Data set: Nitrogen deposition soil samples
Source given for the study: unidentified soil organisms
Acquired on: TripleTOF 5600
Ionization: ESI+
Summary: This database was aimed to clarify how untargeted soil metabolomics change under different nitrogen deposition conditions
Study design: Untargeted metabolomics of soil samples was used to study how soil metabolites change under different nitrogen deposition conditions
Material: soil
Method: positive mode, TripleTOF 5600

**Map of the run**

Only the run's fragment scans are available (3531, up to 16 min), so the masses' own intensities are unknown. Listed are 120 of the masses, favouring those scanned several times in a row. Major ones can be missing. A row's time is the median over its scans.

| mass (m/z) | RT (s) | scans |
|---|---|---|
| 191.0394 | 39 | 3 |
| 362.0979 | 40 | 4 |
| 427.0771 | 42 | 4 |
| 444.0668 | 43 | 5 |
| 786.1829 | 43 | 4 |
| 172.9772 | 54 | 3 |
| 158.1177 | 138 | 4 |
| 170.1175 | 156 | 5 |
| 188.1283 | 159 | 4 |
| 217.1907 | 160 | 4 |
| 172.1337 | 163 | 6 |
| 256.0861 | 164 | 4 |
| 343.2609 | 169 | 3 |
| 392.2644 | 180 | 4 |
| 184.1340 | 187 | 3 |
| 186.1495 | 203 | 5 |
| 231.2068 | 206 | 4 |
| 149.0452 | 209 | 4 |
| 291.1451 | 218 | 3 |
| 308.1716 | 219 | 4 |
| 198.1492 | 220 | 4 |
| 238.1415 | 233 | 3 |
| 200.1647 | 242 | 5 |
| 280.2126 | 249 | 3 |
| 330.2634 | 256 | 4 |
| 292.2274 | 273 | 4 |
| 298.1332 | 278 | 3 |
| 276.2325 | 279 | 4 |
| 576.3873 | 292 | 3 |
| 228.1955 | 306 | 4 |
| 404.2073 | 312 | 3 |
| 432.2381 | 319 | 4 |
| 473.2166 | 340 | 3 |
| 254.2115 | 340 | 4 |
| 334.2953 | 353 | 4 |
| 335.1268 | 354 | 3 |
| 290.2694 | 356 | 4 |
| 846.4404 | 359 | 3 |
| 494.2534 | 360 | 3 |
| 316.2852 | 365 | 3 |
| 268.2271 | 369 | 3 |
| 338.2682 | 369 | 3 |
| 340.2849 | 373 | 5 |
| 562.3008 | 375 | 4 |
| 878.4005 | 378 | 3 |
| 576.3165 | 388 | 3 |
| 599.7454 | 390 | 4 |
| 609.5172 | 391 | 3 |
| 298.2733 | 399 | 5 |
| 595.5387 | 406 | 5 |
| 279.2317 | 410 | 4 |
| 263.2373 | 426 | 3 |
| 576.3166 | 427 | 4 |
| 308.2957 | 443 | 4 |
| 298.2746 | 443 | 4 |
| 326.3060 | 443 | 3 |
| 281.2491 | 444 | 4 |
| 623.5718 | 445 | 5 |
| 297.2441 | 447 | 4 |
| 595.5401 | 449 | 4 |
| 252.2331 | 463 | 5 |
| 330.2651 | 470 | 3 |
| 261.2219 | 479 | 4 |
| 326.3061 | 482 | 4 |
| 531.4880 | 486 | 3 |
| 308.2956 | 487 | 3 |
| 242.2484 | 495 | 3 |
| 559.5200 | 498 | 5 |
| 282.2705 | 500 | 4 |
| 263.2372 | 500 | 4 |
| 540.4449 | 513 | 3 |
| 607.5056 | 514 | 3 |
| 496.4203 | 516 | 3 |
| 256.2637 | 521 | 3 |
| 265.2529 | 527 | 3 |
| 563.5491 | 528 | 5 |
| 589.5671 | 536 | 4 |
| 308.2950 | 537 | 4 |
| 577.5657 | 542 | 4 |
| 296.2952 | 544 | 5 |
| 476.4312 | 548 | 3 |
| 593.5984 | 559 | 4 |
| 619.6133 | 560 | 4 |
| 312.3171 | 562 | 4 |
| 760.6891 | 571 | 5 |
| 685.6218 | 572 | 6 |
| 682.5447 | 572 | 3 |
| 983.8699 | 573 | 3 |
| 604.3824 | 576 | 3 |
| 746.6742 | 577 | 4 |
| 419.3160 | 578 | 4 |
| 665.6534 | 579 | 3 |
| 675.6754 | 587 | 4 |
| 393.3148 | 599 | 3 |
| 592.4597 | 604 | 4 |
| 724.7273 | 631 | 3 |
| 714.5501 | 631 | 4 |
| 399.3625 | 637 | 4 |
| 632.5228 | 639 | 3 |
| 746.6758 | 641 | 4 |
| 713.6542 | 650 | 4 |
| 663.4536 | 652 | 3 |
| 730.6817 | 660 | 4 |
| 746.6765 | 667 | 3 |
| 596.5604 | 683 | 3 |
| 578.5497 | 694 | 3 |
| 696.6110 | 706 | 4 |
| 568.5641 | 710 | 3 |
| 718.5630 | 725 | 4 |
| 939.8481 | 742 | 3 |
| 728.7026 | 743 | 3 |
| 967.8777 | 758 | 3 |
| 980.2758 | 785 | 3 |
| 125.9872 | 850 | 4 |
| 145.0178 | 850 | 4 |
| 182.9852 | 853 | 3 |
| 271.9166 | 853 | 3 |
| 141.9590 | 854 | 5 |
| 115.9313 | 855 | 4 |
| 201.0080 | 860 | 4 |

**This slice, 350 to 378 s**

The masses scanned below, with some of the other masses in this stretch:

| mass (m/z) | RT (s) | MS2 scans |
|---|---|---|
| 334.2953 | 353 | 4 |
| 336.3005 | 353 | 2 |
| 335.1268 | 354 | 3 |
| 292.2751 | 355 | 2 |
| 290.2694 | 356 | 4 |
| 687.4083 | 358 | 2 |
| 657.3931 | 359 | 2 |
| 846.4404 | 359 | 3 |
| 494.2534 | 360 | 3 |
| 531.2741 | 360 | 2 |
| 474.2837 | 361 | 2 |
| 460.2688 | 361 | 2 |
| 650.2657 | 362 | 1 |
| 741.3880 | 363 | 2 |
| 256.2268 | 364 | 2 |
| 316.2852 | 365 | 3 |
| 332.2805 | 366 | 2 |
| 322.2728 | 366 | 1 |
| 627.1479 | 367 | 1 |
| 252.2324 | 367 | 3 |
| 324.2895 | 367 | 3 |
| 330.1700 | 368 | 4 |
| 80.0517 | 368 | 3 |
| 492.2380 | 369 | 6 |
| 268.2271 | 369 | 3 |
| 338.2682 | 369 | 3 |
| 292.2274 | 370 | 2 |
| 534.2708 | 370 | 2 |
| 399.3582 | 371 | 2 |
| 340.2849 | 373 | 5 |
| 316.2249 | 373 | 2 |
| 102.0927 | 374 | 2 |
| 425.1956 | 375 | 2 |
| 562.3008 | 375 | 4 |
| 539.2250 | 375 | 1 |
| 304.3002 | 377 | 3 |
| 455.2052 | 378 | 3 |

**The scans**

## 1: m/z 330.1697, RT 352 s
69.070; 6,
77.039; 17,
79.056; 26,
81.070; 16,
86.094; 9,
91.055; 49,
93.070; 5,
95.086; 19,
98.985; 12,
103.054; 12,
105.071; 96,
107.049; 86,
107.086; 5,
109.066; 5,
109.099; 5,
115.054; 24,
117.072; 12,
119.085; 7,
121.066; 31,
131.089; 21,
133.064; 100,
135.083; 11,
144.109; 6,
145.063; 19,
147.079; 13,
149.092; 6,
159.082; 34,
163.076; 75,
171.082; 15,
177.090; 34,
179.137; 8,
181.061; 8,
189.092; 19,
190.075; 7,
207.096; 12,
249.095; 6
Tentatively c1cc(OCC2CO2)ccc1Cc1ccc(OCC2CO2)cc1 or a related isomer (C19H20O4, [M+NH4]+). Confidence 0.56. Likely class: Benzene and substituted derivatives.
Ranked candidates for C19H20O4 [M+NH4]+: c1cc(OCC2CO2)ccc1Cc1ccc(OCC2CO2)cc1: 0.30; c1ccc(OCC2CO2)c(Cc2ccccc2OCC2CO2)c1: 0.12; c1ccc(OCC2CO2)c(Cc2ccc(OCC3CO3)cc2)c1: 0.07; not listed: 0.51
Assigned peaks: 69.070 C5H9+; 77.039 C6H5+; 79.056 C6H7+; 81.070 C6H9+; 91.055 C7H7+; 93.070 C7H9+; 95.086 C7H11+; 103.054 C8H7+; 105.071 C8H9+; 107.049 C7H7O+; 107.086 C8H11+; 109.066 C7H9O+; 115.054 C9H7+; 119.085 C9H11+; 121.066 C8H9O+; 133.064 C9H9O+; 159.082 C11H11O+; 163.076 C10H11O2+; 171.082 C12H11O+; 177.090 C11H13O2+; 189.092 C12H13O2+

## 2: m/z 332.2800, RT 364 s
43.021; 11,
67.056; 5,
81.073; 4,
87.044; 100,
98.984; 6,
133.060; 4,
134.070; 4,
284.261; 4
Best ion formula, uncertain: C18H38NO4+. Confidence 0.57.
Assigned peaks: 87.044 C4H7O2+

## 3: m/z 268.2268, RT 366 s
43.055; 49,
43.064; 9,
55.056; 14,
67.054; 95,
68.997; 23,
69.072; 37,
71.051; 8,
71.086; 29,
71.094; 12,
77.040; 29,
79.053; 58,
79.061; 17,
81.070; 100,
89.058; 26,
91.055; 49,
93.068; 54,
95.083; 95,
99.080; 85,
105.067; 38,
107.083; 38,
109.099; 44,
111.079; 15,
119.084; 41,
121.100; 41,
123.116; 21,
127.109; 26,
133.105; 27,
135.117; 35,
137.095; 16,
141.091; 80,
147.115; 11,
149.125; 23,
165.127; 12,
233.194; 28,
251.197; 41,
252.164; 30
Composition C16H30NO2+; not identified further. This scan alone may not settle the call.

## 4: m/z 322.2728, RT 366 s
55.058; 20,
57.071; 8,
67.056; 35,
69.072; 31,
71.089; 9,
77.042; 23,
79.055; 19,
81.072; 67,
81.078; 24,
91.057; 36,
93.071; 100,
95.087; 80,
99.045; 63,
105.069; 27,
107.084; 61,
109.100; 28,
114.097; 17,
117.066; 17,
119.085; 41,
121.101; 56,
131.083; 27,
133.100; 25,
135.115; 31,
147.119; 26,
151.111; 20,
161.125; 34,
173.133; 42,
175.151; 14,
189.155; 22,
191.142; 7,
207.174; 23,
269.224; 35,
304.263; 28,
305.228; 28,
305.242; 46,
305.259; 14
Neutral losses: H2O to 304.263. Low-mass fragments fit 119.085 C9H11+, 117.066 C4H9N2O2+, 95.087 C7H11+, 93.071 C7H9+, 79.055 C6H7+, 57.071 C4H9+. No confident formula. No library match.

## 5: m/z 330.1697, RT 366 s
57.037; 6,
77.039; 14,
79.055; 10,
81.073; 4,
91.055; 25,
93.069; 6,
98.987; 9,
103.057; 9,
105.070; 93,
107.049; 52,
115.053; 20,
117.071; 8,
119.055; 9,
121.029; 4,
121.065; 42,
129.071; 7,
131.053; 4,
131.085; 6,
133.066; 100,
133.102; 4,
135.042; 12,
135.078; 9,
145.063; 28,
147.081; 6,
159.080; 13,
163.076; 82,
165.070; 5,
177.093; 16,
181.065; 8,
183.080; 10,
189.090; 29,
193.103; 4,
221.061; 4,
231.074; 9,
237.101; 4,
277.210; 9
Tentatively c1cc(OCC2CO2)ccc1Cc1ccc(OCC2CO2)cc1 or a related isomer (C19H20O4, [M+NH4]+). Confidence 0.56. Likely class: Benzene and substituted derivatives.
Ranked candidates for C19H20O4 [M+NH4]+: c1cc(OCC2CO2)ccc1Cc1ccc(OCC2CO2)cc1: 0.30; c1ccc(OCC2CO2)c(Cc2ccccc2OCC2CO2)c1: 0.12; c1ccc(OCC2CO2)c(Cc2ccc(OCC3CO3)cc2)c1: 0.07; not listed: 0.51
Assigned peaks: 77.039 C6H5+; 79.055 C6H7+; 91.055 C7H7+; 105.070 C8H9+; 107.049 C7H7O+; 117.071 C9H9+; 121.029 C7H5O2+; 121.065 C8H9O+; 129.071 C10H9+; 131.085 C10H11+; 133.066 C9H9O+; 133.102 C10H13+; 147.081 C10H11O+; 159.080 C11H11O+; 163.076 C10H11O2+; 165.070 C13H9+; 177.093 C11H13O2+; 181.065 C13H9O+; 183.080 C13H11O+; 189.090 C12H13O2+

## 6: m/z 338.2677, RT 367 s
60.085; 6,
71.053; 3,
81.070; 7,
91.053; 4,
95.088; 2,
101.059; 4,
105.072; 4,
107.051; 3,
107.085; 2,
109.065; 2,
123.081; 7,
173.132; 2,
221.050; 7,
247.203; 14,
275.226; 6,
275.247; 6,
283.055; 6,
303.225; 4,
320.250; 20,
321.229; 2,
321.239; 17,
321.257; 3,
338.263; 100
Neutral losses: C3H9NO2 to 247.203. Low-mass fragments fit 107.085 C8H11+, 81.070 C6H9+. No confident formula. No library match.

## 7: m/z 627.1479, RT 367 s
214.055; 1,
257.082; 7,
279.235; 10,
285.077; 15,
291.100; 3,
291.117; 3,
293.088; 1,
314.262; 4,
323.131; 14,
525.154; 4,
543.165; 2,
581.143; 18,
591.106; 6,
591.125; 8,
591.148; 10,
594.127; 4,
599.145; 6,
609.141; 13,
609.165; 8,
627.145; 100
Best ion formula, uncertain: C32H28NaO12+. Confidence 0.74.
Assigned peaks: 257.082 C15H13O4+; 285.077 C16H13O5+; 293.088 C11H17O9+; 581.143 C31H26NaO10+ (loss of CH2O2); 609.141 C32H26NaO11+ (loss of H2O); 627.145 C32H28NaO12+ (precursor)

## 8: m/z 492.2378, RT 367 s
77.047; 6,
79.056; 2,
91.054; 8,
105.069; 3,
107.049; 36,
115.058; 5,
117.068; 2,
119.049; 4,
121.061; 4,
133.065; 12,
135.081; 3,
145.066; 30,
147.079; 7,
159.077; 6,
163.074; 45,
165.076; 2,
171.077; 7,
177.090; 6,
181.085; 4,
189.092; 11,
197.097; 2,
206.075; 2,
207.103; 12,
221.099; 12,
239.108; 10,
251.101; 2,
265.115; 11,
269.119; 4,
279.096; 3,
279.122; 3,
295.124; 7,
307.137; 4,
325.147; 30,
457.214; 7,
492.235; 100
Composition C29H34NO6+; not identified further. Confidence 0.99.
Assigned peaks: 91.054 C7H7+; 107.049 C7H7O+; 119.049 C8H7O+; 133.065 C9H9O+; 135.081 C9H11O+; 145.066 C10H9O+; 165.076 C6H13O5+; 177.090 C11H13O2+; 189.092 C12H13O2+; 197.097 C14H13O+; 207.103 C12H15O3+; 239.108 C16H15O2+; 269.119 C17H17O3+; 279.122 C15H19O5+; 325.147 C23H19NO+•; 492.235 C29H34NO6+ (precursor)

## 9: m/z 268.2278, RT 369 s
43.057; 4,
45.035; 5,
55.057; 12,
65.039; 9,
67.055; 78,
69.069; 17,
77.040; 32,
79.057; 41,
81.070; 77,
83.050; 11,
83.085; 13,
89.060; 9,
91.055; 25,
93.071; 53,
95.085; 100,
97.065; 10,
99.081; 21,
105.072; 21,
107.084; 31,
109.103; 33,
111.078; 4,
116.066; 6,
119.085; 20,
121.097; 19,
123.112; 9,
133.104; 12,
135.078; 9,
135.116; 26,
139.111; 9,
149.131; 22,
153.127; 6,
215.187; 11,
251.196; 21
Best ion formula, uncertain: C16H30NO2+. Confidence 0.80.
Assigned peaks: 45.035 C2H5O+; 65.039 C5H5+; 67.055 C5H7+; 77.040 C6H5+; 81.070 C6H9+; 83.050 C5H7O+; 83.085 C6H11+; 91.055 C7H7+; 93.071 C7H9+; 95.085 C7H11+; 97.065 C6H9O+; 99.081 C6H11O+; 109.103 C8H13+; 119.085 C9H11+; 139.111 C9H15O+; 153.127 C10H17O+

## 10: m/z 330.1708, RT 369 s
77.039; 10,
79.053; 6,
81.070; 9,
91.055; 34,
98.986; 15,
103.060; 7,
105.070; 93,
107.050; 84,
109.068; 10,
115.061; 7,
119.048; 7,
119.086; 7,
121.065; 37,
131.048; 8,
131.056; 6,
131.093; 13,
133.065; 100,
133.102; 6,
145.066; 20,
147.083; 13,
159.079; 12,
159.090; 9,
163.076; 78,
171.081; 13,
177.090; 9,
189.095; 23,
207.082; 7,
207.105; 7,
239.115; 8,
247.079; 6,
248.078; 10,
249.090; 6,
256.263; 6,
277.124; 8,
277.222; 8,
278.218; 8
Tentatively c1cc(OCC2CO2)ccc1Cc1ccc(OCC2CO2)cc1 or a related isomer (C19H20O4, [M+NH4]+). Confidence 0.56. Likely class: Benzene and substituted derivatives.
Ranked candidates for C19H20O4 [M+NH4]+: c1cc(OCC2CO2)ccc1Cc1ccc(OCC2CO2)cc1: 0.30; c1ccc(OCC2CO2)c(Cc2ccccc2OCC2CO2)c1: 0.12; c1ccc(OCC2CO2)c(Cc2ccc(OCC3CO3)cc2)c1: 0.07; not listed: 0.51
Assigned peaks: 77.039 C6H5+; 79.053 C6H7+; 81.070 C6H9+; 91.055 C7H7+; 105.070 C8H9+; 107.050 C7H7O+; 119.086 C9H11+; 121.065 C8H9O+; 133.065 C9H9O+; 133.102 C10H13+; 145.066 C10H9O+; 163.076 C10H11O2+; 171.081 C12H11O+; 249.090 C17H13O2+; 277.124 C19H17O2+ (loss of 2 H2O + NH3)

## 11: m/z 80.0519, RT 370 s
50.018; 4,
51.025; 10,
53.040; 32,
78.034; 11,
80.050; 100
Composition C5H6N+; not identified further.

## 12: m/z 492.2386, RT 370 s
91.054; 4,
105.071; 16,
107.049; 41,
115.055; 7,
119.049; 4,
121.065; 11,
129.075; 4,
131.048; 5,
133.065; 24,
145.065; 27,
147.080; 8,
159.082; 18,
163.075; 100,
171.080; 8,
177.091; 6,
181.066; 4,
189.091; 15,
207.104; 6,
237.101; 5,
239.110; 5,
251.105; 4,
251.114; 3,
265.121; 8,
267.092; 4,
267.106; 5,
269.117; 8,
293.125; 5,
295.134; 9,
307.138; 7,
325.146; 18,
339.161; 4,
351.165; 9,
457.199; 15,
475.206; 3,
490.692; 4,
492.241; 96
Ion C29H34NO6+, likely [M+NH4]+ of C29H30O6; structure open. Confidence 0.94.
Ranked candidates for C29H30O6 [M+NH4]+: c1ccc(OCC2CO2)c(Cc2cccc(Cc3ccccc3OCC3CO3)c2OCC2CO2)c1: 0.09; CC(c1ccc(OCC2CO2)cc1)(c1ccc(OCC2CO2)cc1)c1ccc(OCC2CO2)cc1: 0.06; c1cc(OCC2CO2)ccc1Cc1ccc(Cc2ccc(OCC3CO3)cc2)c(OCC2CO2)c1: 0.04; not listed: 0.81
Assigned peaks: 91.054 C7H7+; 105.071 C8H9+; 107.049 C7H7O+; 115.055 C9H7+; 119.049 C8H7O+; 121.065 C8H9O+; 133.065 C9H9O+; 145.065 C10H9O+; 147.080 C10H11O+; 159.082 C11H11O+; 163.075 C10H11O2+; 171.080 C12H11O+; 177.091 C11H13O2+; 189.091 C12H13O2+; 265.121 C18H17O2+; 269.117 C17H17O3+; 295.134 C19H19O3+; 339.161 C21H23O4+; 457.199 C29H29O5+ (loss of H2O + NH3); 492.241 C29H34NO6+ (precursor)

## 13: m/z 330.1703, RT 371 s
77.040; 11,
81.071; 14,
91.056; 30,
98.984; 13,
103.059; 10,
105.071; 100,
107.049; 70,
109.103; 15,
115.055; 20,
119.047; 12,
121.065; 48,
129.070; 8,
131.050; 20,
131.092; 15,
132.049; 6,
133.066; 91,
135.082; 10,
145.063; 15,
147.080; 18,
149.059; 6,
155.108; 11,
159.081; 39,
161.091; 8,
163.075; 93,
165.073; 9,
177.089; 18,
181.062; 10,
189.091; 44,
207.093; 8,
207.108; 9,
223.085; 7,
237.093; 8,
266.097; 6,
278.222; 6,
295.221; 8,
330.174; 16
Tentatively c1cc(OCC2CO2)ccc1Cc1ccc(OCC2CO2)cc1 or a related isomer (C19H20O4, [M+NH4]+). Confidence 0.55. Likely class: Benzene and substituted derivatives.
Ranked candidates for C19H20O4 [M+NH4]+: c1cc(OCC2CO2)ccc1Cc1ccc(OCC2CO2)cc1: 0.30; c1ccc(OCC2CO2)c(Cc2ccccc2OCC2CO2)c1: 0.12; c1ccc(OCC2CO2)c(Cc2ccc(OCC3CO3)cc2)c1: 0.07; not listed: 0.51
Assigned peaks: 77.040 C6H5+; 81.071 C6H9+; 91.056 C7H7+; 105.071 C8H9+; 107.049 C7H7O+; 115.055 C9H7+; 121.065 C8H9O+; 129.070 C10H9+; 131.050 C9H7O+; 133.066 C9H9O+; 135.082 C9H11O+; 147.080 C10H11O+; 149.059 C9H9O2+; 159.081 C11H11O+; 163.075 C10H11O2+; 189.091 C12H13O2+; 237.093 C16H13O2+; 330.174 C19H24NO4+ (precursor)

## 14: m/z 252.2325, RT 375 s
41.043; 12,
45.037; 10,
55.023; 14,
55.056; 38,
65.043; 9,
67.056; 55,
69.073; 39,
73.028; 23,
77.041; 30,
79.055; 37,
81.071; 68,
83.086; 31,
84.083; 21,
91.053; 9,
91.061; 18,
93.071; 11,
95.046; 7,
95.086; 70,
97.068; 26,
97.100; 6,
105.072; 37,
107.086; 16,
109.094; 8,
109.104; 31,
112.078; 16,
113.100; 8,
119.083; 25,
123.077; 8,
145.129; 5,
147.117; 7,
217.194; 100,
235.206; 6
Composition C16H30NO+; not identified further. This scan alone may not settle the call.

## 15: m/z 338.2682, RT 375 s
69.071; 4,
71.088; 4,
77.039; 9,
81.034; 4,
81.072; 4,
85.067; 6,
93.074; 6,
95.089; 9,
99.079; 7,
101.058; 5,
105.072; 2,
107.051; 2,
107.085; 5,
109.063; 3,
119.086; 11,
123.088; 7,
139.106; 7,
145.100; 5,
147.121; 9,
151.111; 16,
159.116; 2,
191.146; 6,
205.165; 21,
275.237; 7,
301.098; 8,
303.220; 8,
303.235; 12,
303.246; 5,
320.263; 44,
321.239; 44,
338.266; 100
Low-mass fragments fit 119.086 C9H11+, 77.039 C6H5+, 69.071 C5H9+. No confident formula. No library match.

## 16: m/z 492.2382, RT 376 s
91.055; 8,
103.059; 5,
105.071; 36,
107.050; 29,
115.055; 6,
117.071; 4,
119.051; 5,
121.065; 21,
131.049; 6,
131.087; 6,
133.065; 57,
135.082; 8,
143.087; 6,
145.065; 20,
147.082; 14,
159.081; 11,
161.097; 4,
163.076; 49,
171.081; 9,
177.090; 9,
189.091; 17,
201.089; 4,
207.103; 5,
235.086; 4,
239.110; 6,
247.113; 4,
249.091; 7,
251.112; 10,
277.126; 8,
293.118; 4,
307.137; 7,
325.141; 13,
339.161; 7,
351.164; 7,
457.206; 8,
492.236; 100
Ion C29H34NO6+, likely [M+NH4]+ of C29H30O6; structure open. Confidence 0.95.
Ranked candidates for C29H30O6 [M+NH4]+: c1ccc(OCC2CO2)c(Cc2cccc(Cc3ccccc3OCC3CO3)c2OCC2CO2)c1: 0.09; CC(c1ccc(OCC2CO2)cc1)(c1ccc(OCC2CO2)cc1)c1ccc(OCC2CO2)cc1: 0.06; c1cc(OCC2CO2)ccc1Cc1ccc(Cc2ccc(OCC3CO3)cc2)c(OCC2CO2)c1: 0.04; not listed: 0.81
Assigned peaks: 91.055 C7H7+; 105.071 C8H9+; 107.050 C7H7O+; 115.055 C9H7+; 117.071 C9H9+; 121.065 C8H9O+; 131.049 C9H7O+; 131.087 C10H11+; 133.065 C9H9O+; 143.087 C11H11+; 145.065 C10H9O+; 147.082 C10H11O+; 159.081 C11H11O+; 161.097 C11H13O+; 163.076 C10H11O2+; 171.081 C12H11O+; 177.090 C11H13O2+; 189.091 C12H13O2+; 207.103 C12H15O3+; 247.113 C18H15O+; 249.091 C17H13O2+; 293.118 C19H17O3+; 339.161 C21H23O4+; 492.236 C29H34NO6+ (precursor)

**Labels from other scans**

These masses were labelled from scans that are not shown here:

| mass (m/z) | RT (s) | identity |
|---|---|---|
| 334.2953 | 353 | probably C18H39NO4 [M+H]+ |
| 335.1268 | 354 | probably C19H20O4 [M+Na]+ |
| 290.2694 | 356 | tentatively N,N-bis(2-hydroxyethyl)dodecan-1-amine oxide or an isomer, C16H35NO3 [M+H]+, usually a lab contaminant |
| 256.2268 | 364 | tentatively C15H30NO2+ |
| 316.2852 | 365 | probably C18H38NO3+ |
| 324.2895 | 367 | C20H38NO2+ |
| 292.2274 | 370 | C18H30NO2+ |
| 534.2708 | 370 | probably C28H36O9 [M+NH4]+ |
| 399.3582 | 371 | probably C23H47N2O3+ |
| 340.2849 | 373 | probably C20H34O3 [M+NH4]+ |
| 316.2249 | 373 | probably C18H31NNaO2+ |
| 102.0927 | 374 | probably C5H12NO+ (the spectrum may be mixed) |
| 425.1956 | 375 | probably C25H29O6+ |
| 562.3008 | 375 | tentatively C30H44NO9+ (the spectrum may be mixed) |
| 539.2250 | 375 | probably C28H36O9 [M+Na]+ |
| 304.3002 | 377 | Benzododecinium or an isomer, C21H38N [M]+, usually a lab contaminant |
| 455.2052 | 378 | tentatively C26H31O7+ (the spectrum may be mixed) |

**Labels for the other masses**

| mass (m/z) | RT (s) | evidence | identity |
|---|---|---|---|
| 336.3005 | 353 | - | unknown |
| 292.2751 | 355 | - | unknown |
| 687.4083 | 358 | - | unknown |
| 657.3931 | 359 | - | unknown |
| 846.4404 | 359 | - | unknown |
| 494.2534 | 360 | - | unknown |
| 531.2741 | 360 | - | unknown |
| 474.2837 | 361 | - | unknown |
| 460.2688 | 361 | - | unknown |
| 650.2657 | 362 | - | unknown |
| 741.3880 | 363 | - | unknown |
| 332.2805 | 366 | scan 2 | tentatively C18H38NO4+ |
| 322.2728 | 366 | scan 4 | unknown |
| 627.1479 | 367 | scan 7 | tentatively C32H28NaO12+ |
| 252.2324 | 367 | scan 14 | probably C16H30NO+ |
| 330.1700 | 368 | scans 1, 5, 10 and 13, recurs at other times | tentatively c1cc(OCC2CO2)ccc1Cc1ccc(OCC2CO2)cc1 or an isomer, C19H20O4 [M+NH4]+, usually a lab contaminant (perhaps background, or a peak's tail) |
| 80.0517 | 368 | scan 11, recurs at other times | probably C5H6N+ (perhaps background, or a peak's tail) |
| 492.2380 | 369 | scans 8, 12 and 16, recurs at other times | probably C29H30O6 [M+NH4]+ (perhaps background, or a peak's tail) |
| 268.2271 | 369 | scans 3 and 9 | probably C16H30NO2+ |
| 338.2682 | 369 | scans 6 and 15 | unknown |